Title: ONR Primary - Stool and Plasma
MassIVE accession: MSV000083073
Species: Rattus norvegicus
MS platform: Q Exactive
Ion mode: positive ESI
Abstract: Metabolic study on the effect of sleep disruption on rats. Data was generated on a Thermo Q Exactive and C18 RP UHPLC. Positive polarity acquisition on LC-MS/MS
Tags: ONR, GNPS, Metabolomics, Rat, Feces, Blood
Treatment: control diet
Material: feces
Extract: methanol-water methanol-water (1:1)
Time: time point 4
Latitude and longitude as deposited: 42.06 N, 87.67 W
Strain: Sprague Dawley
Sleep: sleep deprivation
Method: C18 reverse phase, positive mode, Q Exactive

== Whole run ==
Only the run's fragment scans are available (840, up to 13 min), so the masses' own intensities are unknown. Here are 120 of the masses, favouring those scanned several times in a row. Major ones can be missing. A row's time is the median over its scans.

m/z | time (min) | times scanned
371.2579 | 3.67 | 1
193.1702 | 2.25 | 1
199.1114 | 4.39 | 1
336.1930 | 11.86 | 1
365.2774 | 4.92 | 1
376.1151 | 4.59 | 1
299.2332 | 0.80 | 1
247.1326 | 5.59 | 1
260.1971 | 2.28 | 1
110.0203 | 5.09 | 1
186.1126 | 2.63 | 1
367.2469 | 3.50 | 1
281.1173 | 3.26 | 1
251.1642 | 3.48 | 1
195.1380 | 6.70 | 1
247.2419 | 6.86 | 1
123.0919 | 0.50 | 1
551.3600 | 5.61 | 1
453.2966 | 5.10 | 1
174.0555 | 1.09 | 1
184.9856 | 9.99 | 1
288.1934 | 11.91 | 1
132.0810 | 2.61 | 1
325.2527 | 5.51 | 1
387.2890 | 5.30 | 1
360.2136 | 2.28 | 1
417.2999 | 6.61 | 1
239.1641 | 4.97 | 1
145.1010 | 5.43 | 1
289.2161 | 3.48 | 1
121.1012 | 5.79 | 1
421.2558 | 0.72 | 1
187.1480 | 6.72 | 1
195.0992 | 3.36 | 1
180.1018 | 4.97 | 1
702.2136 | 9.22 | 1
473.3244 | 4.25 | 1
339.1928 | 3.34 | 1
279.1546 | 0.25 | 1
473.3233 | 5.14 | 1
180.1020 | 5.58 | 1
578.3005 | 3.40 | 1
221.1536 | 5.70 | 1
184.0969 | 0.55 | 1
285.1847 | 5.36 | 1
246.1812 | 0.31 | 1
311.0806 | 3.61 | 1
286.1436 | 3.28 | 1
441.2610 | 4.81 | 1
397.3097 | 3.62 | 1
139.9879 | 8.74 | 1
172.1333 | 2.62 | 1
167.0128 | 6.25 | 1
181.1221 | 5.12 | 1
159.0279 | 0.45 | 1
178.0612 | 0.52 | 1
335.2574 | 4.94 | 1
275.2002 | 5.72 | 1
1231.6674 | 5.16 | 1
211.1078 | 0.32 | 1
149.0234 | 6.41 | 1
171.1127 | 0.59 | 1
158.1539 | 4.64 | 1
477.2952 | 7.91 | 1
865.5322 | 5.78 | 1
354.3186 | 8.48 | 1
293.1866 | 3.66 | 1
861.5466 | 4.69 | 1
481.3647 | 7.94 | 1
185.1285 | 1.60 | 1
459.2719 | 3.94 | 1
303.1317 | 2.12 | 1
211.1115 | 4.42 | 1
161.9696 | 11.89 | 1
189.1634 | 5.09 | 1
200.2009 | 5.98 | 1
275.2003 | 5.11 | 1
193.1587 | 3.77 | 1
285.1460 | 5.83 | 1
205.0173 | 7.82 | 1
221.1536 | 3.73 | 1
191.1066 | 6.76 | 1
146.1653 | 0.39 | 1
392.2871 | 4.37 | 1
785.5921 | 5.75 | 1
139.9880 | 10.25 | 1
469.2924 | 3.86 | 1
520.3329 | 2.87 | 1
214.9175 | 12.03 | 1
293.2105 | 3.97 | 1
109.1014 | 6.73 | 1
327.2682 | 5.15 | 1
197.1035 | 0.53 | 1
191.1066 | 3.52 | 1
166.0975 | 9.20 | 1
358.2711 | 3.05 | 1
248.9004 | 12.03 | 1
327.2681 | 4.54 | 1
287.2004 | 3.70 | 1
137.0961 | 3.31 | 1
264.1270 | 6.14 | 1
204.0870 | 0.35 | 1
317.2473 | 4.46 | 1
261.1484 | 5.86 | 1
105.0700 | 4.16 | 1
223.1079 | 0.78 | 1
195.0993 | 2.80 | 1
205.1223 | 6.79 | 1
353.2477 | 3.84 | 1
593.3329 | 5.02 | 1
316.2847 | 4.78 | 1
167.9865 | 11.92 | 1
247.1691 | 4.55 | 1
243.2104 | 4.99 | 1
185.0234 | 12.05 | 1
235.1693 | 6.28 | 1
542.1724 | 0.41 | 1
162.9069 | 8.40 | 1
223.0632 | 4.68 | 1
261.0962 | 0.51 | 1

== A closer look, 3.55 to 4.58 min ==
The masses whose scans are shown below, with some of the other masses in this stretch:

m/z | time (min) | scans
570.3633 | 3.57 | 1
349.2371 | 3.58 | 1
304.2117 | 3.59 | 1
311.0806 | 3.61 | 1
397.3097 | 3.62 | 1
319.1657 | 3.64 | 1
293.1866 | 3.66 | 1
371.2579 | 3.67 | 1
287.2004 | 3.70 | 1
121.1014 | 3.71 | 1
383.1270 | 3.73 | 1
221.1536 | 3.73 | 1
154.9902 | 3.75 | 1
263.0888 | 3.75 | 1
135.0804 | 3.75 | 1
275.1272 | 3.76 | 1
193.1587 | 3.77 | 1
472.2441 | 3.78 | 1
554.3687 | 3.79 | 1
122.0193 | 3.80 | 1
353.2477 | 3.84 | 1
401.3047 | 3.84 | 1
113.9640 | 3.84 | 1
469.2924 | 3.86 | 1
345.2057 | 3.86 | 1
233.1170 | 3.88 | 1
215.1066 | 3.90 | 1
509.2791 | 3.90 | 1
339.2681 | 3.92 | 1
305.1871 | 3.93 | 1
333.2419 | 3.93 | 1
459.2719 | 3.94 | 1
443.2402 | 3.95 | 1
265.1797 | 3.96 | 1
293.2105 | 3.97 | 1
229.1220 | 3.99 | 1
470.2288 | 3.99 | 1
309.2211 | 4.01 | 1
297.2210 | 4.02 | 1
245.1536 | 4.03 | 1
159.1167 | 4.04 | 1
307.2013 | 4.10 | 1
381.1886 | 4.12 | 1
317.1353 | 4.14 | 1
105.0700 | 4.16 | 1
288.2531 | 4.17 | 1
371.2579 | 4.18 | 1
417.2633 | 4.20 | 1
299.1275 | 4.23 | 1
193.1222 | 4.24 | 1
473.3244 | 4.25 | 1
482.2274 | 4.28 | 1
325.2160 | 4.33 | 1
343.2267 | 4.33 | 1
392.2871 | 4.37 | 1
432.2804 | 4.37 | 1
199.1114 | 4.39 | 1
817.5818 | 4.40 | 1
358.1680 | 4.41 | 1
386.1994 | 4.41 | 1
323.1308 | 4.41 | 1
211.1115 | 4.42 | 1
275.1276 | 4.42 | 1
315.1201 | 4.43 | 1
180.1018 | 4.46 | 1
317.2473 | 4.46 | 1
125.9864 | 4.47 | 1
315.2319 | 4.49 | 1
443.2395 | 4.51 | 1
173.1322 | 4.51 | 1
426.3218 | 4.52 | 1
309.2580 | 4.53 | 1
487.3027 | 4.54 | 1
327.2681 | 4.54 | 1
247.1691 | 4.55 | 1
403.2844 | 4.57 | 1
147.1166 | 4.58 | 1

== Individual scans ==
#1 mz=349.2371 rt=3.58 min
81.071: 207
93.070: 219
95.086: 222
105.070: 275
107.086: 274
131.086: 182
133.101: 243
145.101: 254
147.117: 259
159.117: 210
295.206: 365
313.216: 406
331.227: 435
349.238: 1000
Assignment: Tentatively Alfadolone, CC12CC(=O)C3C(CCC4CC(O)CCC43C)C1CCC2C(=O)CO or a related isomer (C21H32O4, [M+H]+).
Structure candidates for C21H32O4 [M+H]+, most likely first:
  Alfadolone, CC12CC(=O)C3C(CCC4CC(O)CCC43C)C1CCC2C(=O)CO (30%)
  CC(=O)C1(O)CCC2C3CCC4CC(O)CCC4(C)C3C(=O)CC21C (20%)
  CC(=O)C1CCC2C3CCC4CC(O)C(O)CC4(C)C3C(=O)CC12C (7%)
  something else (43%)
Assigned peaks:
  349.238 C21H33O4+ precursor
  331.227 C21H31O3+
  313.216 C21H29O2+
  295.206 C21H27O+
  159.117 C12H15+
  147.117 C11H15+
  145.101 C11H13+
  133.101 C10H13+
  131.086 C10H11+
  107.086 C8H11+
  105.070 C8H9+
  95.086 C7H11+
  93.070 C7H9+
  81.071 C6H9+

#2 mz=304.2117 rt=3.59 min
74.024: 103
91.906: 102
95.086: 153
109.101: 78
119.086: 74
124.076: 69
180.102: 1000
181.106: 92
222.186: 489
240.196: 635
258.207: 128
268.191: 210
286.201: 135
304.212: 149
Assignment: Ion C15H30NO5+, likely [M+H]+ of C15H29NO5; structure open. Likely class: Carboxylic acids and derivatives.
Assigned peaks:
  304.212 C15H30NO5+ precursor
  268.191 C15H26NO3+
  258.207 C14H28NO3+
  240.196 C14H26NO2+
  222.186 C14H24NO+
  124.076 C7H10NO+
  119.086 C9H11+
  109.101 C8H13+
  95.086 C7H11+
  74.024 C2H4NO2+

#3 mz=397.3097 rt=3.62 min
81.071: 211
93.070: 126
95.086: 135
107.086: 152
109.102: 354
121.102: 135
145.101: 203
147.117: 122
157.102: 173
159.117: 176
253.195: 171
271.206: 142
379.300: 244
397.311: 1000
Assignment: Ion formula C27H41O2+; adduct and structure open. Likely class: Steroids and steroid derivatives. A better scan would help confirm this.
Assigned peaks:
  397.311 C27H41O2+ precursor
  379.300 C27H39O+
  271.206 C19H27O+
  159.117 C12H15+
  157.102 C12H13+
  147.117 C11H15+
  145.101 C11H13+
  121.102 C9H13+
  109.102 C8H13+
  107.086 C8H11+
  95.086 C7H11+
  93.070 C7H9+
  81.071 C6H9+

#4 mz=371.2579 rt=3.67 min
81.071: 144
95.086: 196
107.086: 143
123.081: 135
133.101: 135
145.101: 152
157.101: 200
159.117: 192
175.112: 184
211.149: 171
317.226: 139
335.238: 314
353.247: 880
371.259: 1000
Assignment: Ion C24H35O3+, likely [M+H-2H2O]+ of C24H38O5; structure open. Likely class: Steroids and steroid derivatives.
Structure candidates for C24H38O5 [M+H-2H2O]+, most likely first:
  CC(CCC(=O)O)C1CCC2C3C(=CC(O)C12C)C1(C)CCC(O)CC1CC3O (12%)
  CC(CCC(=O)O)C1CCC2C3C(=O)C(O)C4CC(O)CCC4(C)C3CCC12C (10%)
  CC(CCC(=O)O)C1CCC2C3C(O)C=C4CC(O)CCC4(C)C3C(O)CC12C (3%)
  something else (75%)
Assigned peaks:
  371.259 C24H35O3+ precursor
  353.247 C24H33O2+
  335.238 C24H31O+
  317.226 C24H29+
  211.149 C16H19+
  175.112 C12H15O+
  159.117 C12H15+
  157.101 C12H13+
  145.101 C11H13+
  133.101 C10H13+
  123.081 C8H11O+
  107.086 C8H11+
  95.086 C7H11+
  81.071 C6H9+

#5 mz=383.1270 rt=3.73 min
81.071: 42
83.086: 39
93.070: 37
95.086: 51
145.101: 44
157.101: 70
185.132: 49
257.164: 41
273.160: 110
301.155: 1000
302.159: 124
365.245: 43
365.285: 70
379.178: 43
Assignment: Fragments with one fitting formula: 157.101 C12H13+, 95.086 C7H11+. Tentative formulas, best first: C17H23N2O6S+ 0.18.

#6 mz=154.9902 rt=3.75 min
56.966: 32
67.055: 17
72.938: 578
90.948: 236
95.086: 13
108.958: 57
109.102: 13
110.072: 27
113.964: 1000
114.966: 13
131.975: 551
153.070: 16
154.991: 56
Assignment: Likely inorganic or metal-containing ion.

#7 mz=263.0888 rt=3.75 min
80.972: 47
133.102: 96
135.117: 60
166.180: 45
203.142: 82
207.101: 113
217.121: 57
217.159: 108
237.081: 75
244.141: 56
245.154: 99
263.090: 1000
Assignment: Ion formula probably C12H16NaO5+. A better scan would help confirm this.

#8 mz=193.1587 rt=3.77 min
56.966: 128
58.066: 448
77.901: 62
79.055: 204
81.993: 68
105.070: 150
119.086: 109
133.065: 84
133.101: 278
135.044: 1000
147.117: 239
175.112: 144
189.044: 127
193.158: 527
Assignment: Ion formula C13H21O+; adduct and structure open. A better scan would help confirm this. Some main peaks are unassigned, so the spectrum may be mixed.

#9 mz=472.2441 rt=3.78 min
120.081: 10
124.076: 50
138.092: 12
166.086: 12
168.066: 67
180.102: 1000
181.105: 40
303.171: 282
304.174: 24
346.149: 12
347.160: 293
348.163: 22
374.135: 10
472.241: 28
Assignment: Tentative formulas, best first: C25H34N3O6+ 0.46.

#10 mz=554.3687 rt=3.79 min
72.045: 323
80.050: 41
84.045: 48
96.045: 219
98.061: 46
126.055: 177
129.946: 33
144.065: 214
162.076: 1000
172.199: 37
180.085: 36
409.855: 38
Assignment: Ion C30H52NO8+, likely [M+H]+ of C30H51NO8; structure open. Likely class: Steroids and steroid derivatives.
Assigned peaks:
  162.076 C6H12NO4+
  144.065 C6H10NO3+
  126.055 C6H8NO2+
  98.061 C5H8NO+
  96.045 C5H6NO+
  84.045 C4H6NO+
  80.050 C5H6N+
  72.045 C3H6NO+

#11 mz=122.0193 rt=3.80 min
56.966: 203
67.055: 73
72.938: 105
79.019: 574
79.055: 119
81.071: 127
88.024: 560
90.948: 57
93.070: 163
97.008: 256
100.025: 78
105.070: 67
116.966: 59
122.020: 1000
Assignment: Unknown.

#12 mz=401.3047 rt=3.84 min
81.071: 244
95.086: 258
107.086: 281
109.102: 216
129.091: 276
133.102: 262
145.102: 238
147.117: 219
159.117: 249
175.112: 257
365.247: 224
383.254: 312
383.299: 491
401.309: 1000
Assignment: Fragments with one fitting formula: 159.117 C12H15+, 147.117 C11H15+, 145.102 C11H13+, 133.102 C10H13+, 129.091 C7H13O2+, 109.102 C8H13+, 107.086 C8H11+, 95.086 C7H11+, 81.071 C6H9+.

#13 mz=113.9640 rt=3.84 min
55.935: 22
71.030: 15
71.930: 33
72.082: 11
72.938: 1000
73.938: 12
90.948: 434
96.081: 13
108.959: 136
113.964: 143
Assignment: Likely iron adduct ion: FeC2H4NO+.

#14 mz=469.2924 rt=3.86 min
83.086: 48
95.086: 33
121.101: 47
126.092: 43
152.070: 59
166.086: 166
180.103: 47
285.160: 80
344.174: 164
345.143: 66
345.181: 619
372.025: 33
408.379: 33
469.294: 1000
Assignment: Ion formula C27H42NaO5+; adduct and structure open. This ion alone may not settle the call.

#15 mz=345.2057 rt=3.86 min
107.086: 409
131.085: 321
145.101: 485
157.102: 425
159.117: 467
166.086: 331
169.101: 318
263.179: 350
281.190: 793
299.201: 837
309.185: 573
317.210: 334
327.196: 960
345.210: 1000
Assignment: Losses from the precursor: H2O to 327.196, 2 H2O to 309.185, CH2O2 to 299.201, CH2O2 + H2O to 281.190. Fragments with one fitting formula: 169.101 C13H13+, 159.117 C12H15+, 157.102 C12H13+, 145.101 C11H13+, 131.085 C10H11+, 107.086 C8H11+.

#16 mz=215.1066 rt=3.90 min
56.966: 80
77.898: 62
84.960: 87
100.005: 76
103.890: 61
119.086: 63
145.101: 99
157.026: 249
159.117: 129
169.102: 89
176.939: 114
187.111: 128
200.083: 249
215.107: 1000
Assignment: Ion formula C14H15O2+; adduct and structure open. A better scan would help confirm this.

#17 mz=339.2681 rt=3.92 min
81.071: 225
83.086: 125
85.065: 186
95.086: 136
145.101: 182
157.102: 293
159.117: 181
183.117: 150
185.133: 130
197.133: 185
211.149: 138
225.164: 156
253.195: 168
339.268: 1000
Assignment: Ion formula C24H35O+; adduct and structure open.
Assigned peaks:
  339.268 C24H35O+ precursor
  253.195 C19H25+
  225.164 C17H21+
  211.149 C16H19+
  197.133 C15H17+
  185.133 C14H17+
  183.117 C14H15+
  159.117 C12H15+
  157.102 C12H13+
  145.101 C11H13+
  95.086 C7H11+
  85.065 C5H9O+
  83.086 C6H11+
  81.071 C6H9+

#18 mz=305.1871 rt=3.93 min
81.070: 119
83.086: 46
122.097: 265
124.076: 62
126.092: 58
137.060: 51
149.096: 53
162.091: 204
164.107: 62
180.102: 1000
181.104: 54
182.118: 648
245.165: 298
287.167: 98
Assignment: Fragments with one fitting formula: 149.096 C10H13O+, 126.092 C7H12NO+, 124.076 C7H10NO+, 122.097 C8H12N+, 81.070 C6H9+. Tentative formulas, best first: C17H25N2O3+ 0.11.

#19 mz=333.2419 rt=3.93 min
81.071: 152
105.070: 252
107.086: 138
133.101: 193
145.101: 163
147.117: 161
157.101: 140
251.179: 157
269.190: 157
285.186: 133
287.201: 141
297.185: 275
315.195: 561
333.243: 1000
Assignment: Ion formula C21H33O3+; adduct and structure open. A better scan would help confirm this.
Structure candidates, most likely first:
  Alfaxalone, CC(=O)C1CCC2C3CCC4CC(O)CCC4(C)C3C(=O)CC12C as [M+H]+ (26%)
  Pregnanetriolone, CC(O)C1(O)CCC2C3CCC4CC(O)CCC4(C)C3C(=O)CC21C as [M+H-H2O]+ (13%)
  Tetrahydrocorticosterone, CC12CC(O)C3C(CCC4CC(O)CCC43C)C1CCC2C(=O)CO as [M+H-H2O]+ (13%)
  21-Hydroxypregnenolone, CC12CCC(O)CC1=CCC1C2CCC2(C)C(C(=O)CO)CCC12 as [M+H]+ (12%)
  something else (36%)
Assigned peaks:
  333.243 C21H33O3+ precursor
  287.201 C19H27O2+
  285.186 C19H25O2+
  269.190 C19H25O+
  251.179 C19H23+
  157.101 C12H13+
  147.117 C11H15+
  145.101 C11H13+
  133.101 C10H13+
  107.086 C8H11+
  105.070 C8H9+
  81.071 C6H9+

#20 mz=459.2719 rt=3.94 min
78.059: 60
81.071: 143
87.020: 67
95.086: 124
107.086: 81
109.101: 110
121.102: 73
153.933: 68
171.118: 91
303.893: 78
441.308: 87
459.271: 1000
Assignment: Ion formula probably C25H40NaO6+.
Assigned peaks:
  459.271 C25H40NaO6+ precursor
  171.118 C13H15+
  121.102 C9H13+
  109.101 C8H13+
  107.086 C8H11+
  95.086 C7H11+
  81.071 C6H9+

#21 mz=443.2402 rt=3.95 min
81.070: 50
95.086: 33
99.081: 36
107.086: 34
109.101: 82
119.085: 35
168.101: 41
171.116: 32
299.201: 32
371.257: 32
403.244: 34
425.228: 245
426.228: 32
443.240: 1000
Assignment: Ion C24H36NaO6+, likely [M+Na]+ of C24H36O6; structure open. Likely class: Steroids and steroid derivatives.
Assigned peaks:
  443.240 C24H36NaO6+ precursor
  371.257 C22H36NaO3+
  299.201 C20H27O2+
  119.085 C9H11+
  109.101 C8H13+
  107.086 C8H11+
  99.081 C6H11O+
  95.086 C7H11+
  81.070 C6H9+

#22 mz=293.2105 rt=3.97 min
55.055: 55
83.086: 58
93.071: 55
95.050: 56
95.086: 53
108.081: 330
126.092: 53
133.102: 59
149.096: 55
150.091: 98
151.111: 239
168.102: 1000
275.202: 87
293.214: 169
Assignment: Ion formula C18H29O3+; adduct and structure open. Some main peaks are unassigned, so the spectrum may be mixed.

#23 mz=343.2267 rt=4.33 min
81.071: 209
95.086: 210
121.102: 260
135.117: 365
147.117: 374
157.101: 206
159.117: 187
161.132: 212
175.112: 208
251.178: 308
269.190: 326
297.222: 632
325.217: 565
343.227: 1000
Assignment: Ion formula C22H31O3+; adduct and structure open.
Assigned peaks:
  343.227 C22H31O3+ precursor
  325.217 C22H29O2+
  297.222 C21H29O+
  269.190 C19H25O+
  175.112 C12H15O+
  161.132 C12H17+
  159.117 C12H15+
  157.101 C12H13+
  147.117 C11H15+
  135.117 C10H15+
  121.102 C9H13+
  95.086 C7H11+
  81.071 C6H9+

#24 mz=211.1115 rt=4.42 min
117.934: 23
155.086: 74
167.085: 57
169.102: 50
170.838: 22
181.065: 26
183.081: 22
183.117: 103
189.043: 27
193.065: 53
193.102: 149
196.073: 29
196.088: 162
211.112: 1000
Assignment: Ion C15H15O+, likely [M+H]+ of C15H14O; structure open.
Assigned peaks:
  211.112 C15H15O+ precursor
  196.088 C14H12O+•
  193.102 C15H13+
  183.117 C14H15+
  183.081 C13H11O+
  181.065 C13H9O+
  169.102 C13H13+
  167.085 C13H11+
  155.086 C12H11+

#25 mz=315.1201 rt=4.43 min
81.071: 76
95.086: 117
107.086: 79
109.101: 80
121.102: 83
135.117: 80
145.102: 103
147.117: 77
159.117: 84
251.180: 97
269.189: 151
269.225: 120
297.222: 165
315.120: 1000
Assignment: Ion formula probably C16H20NaO5+. This ion alone may not settle the call.
Assigned peaks:
  315.120 C16H20NaO5+ precursor
  159.117 C12H15+
  147.117 C11H15+
  145.102 C11H13+
  135.117 C10H15+
  121.102 C9H13+
  109.101 C8H13+
  107.086 C8H11+
  95.086 C7H11+
  81.071 C6H9+

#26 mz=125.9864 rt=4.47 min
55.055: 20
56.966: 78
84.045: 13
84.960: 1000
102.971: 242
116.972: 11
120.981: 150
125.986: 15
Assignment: Likely calcium adduct ion: CaC3H4NO2+.

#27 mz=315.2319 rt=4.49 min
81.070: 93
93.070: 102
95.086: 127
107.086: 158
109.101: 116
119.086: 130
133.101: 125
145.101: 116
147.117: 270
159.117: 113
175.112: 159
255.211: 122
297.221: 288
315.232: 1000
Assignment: Ion formula C21H31O2+; adduct and structure open. Likely class: Steroids and steroid derivatives.
Assigned peaks:
  315.232 C21H31O2+ precursor
  255.211 C19H27+
  175.112 C12H15O+
  159.117 C12H15+
  147.117 C11H15+
  145.101 C11H13+
  133.101 C10H13+
  119.086 C9H11+
  109.101 C8H13+
  107.086 C8H11+
  95.086 C7H11+
  93.070 C7H9+
  81.070 C6H9+

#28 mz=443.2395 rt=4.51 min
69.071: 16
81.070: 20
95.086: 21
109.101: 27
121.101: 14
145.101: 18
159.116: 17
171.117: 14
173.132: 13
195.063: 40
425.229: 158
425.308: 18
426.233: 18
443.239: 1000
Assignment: Fragments with one fitting formula: 171.117 C13H15+, 145.101 C11H13+, 121.101 C9H13+, 109.101 C8H13+, 95.086 C7H11+, 81.070 C6H9+, 69.071 C5H9+.

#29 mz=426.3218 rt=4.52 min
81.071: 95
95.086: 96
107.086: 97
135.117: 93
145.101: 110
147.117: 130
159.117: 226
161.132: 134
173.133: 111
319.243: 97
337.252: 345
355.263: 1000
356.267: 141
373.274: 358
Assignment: Likely Muricholic acid, CC(CCC(=O)O)C1CCC2C3C(O)C(O)C4CC(O)CCC4(C)C3CCC12C (C24H40O5, [M+NH4]+). Likely class: Steroids and steroid derivatives.
Structure candidates for C24H40O5 [M+NH4]+, most likely first:
  Muricholic acid, CC(CCC(=O)O)C1CCC2C3C(O)C(O)C4CC(O)CCC4(C)C3CCC12C (73%)
  CC(CCC(=O)O)C1CCC2C3C(O)CC4CC(O)CCC4(C)C3C(O)CC12C (5%)
  something else (22%)
Assigned peaks:
  373.274 C24H37O3+
  355.263 C24H35O2+
  337.252 C24H33O+
  173.133 C13H17+
  161.132 C12H17+
  159.117 C12H15+
  147.117 C11H15+
  145.101 C11H13+
  135.117 C10H15+
  107.086 C8H11+
  95.086 C7H11+
  81.071 C6H9+

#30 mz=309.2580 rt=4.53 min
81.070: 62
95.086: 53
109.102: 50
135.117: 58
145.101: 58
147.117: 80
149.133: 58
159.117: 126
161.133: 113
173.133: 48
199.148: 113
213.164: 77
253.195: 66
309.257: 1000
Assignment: Ion formula probably C23H33+. The call may need more than this one scan.
Assigned peaks:
  309.257 C23H33+ precursor
  253.195 C19H25+
  213.164 C16H21+
  199.148 C15H19+
  173.133 C13H17+
  161.133 C12H17+
  159.117 C12H15+
  149.133 C11H17+
  147.117 C11H15+
  145.101 C11H13+
  135.117 C10H15+
  109.102 C8H13+
  95.086 C7H11+
  81.070 C6H9+

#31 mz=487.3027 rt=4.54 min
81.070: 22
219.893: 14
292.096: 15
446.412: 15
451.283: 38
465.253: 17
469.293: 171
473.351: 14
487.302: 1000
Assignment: Ion C27H44NaO6+, likely [M+Na]+ of C27H44O6; structure open.
Structure candidates for C27H44O6 [M+Na]+, most likely first:
  Ecdysone, CC(C(O)CCC(C)(C)O)C1CCC2(O)C3=CC(=O)C4CC(O)C(O)CC4(C)C3CCC12C (49%)
  Ponasterone A, CC(C)CCC(O)C(C)(O)C1CCC2(O)C3=CC(=O)C4CC(O)C(O)CC4(C)C3CCC12C (20%)
  CC(C)(O)CCC(O)C(C)(O)C1CCC2C3=CC(=O)C4CC(O)C(O)CC4(C)C3CCC21C (6%)
  2-Deoxy-20-hydroxyecdysone, CC(C)(O)CCC(O)C(C)(O)C1CCC2(O)C3=CC(=O)C4CC(O)CCC4(C)C3CCC12C (6%)
  something else (19%)
Assigned peaks:
  487.302 C27H44NaO6+ precursor
  469.293 C27H42NaO5+
  81.070 C6H9+

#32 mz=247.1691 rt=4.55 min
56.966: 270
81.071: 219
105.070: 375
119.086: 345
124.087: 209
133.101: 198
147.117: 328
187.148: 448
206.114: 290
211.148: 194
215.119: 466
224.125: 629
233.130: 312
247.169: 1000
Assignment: Ion formula C16H23O2+; adduct and structure open.
Assigned peaks:
  247.169 C16H23O2+ precursor
  211.148 C16H19+
  187.148 C14H19+
  147.117 C11H15+
  133.101 C10H13+
  119.086 C9H11+
  105.070 C8H9+
  81.071 C6H9+

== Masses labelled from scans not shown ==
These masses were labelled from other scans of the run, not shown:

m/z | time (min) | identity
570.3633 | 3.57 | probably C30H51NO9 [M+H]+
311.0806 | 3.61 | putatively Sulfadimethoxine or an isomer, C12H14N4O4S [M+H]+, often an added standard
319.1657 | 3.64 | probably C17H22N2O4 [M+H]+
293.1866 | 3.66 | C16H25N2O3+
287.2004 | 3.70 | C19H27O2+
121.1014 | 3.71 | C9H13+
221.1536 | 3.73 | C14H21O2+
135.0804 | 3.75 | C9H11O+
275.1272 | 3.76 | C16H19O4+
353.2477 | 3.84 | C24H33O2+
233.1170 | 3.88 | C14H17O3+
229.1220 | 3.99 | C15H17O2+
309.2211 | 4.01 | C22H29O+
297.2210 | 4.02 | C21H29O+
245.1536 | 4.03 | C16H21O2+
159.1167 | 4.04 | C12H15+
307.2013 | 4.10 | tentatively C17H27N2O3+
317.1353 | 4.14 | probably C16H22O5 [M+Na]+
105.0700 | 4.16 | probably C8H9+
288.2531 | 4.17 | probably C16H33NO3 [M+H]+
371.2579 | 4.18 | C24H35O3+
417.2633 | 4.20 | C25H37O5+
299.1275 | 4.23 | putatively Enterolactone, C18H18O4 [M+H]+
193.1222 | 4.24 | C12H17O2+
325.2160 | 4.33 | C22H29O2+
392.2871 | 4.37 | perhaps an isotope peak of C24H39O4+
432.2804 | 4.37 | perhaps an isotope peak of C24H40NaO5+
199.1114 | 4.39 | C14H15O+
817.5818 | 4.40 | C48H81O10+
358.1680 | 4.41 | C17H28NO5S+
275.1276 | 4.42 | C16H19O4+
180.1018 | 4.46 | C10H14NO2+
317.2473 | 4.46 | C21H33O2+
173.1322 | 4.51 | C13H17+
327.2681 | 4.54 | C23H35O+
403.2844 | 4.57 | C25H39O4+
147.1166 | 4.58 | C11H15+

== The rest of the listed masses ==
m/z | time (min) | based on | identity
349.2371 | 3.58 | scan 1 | tentatively Alfadolone or an isomer, C21H32O4 [M+H]+
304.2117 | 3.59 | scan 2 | probably C15H29NO5 [M+H]+
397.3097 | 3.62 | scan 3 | probably C27H41O2+
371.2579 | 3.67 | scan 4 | probably C24H38O5 [M+H-2H2O]+
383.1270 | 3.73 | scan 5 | unassigned
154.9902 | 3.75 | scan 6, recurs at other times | probably an inorganic or metal-containing ion (perhaps background, or a peak's tail)
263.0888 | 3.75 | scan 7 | tentatively C12H16NaO5+
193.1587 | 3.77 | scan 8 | probably C13H21O+ (the spectrum may be mixed)
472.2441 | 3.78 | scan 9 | unassigned
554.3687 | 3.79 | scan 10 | probably C30H51NO8 [M+H]+
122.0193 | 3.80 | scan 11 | unassigned
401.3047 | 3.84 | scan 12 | unassigned
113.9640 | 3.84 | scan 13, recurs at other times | probably an iron adduct ion (perhaps background, or a peak's tail)
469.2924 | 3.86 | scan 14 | probably C27H42NaO5+
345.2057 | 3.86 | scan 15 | unassigned
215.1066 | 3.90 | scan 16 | probably C14H15O2+
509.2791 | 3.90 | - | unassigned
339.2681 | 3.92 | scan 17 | C24H35O+
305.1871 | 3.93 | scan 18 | unassigned
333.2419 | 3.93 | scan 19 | probably C21H33O3+
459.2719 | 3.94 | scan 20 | tentatively C25H40NaO6+
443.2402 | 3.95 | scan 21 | probably C24H36O6 [M+Na]+
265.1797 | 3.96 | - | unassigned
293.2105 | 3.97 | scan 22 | probably C18H29O3+ (the spectrum may be mixed)
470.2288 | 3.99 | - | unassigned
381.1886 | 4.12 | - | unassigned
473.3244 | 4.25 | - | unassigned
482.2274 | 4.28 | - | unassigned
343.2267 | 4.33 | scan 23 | C22H31O3+
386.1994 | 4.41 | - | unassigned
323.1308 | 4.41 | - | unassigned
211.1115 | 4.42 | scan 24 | probably C15H14O [M+H]+
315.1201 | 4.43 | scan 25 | tentatively C16H20NaO5+
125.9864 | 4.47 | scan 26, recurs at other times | probably a calcium adduct ion (perhaps background, or a peak's tail)
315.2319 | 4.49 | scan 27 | C21H31O2+
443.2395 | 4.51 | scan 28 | unassigned
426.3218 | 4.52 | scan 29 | likely Muricholic acid, C24H40O5 [M+NH4]+
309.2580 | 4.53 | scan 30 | tentatively C23H33+
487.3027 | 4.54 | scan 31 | probably C27H44O6 [M+Na]+
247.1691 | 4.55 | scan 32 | C16H23O2+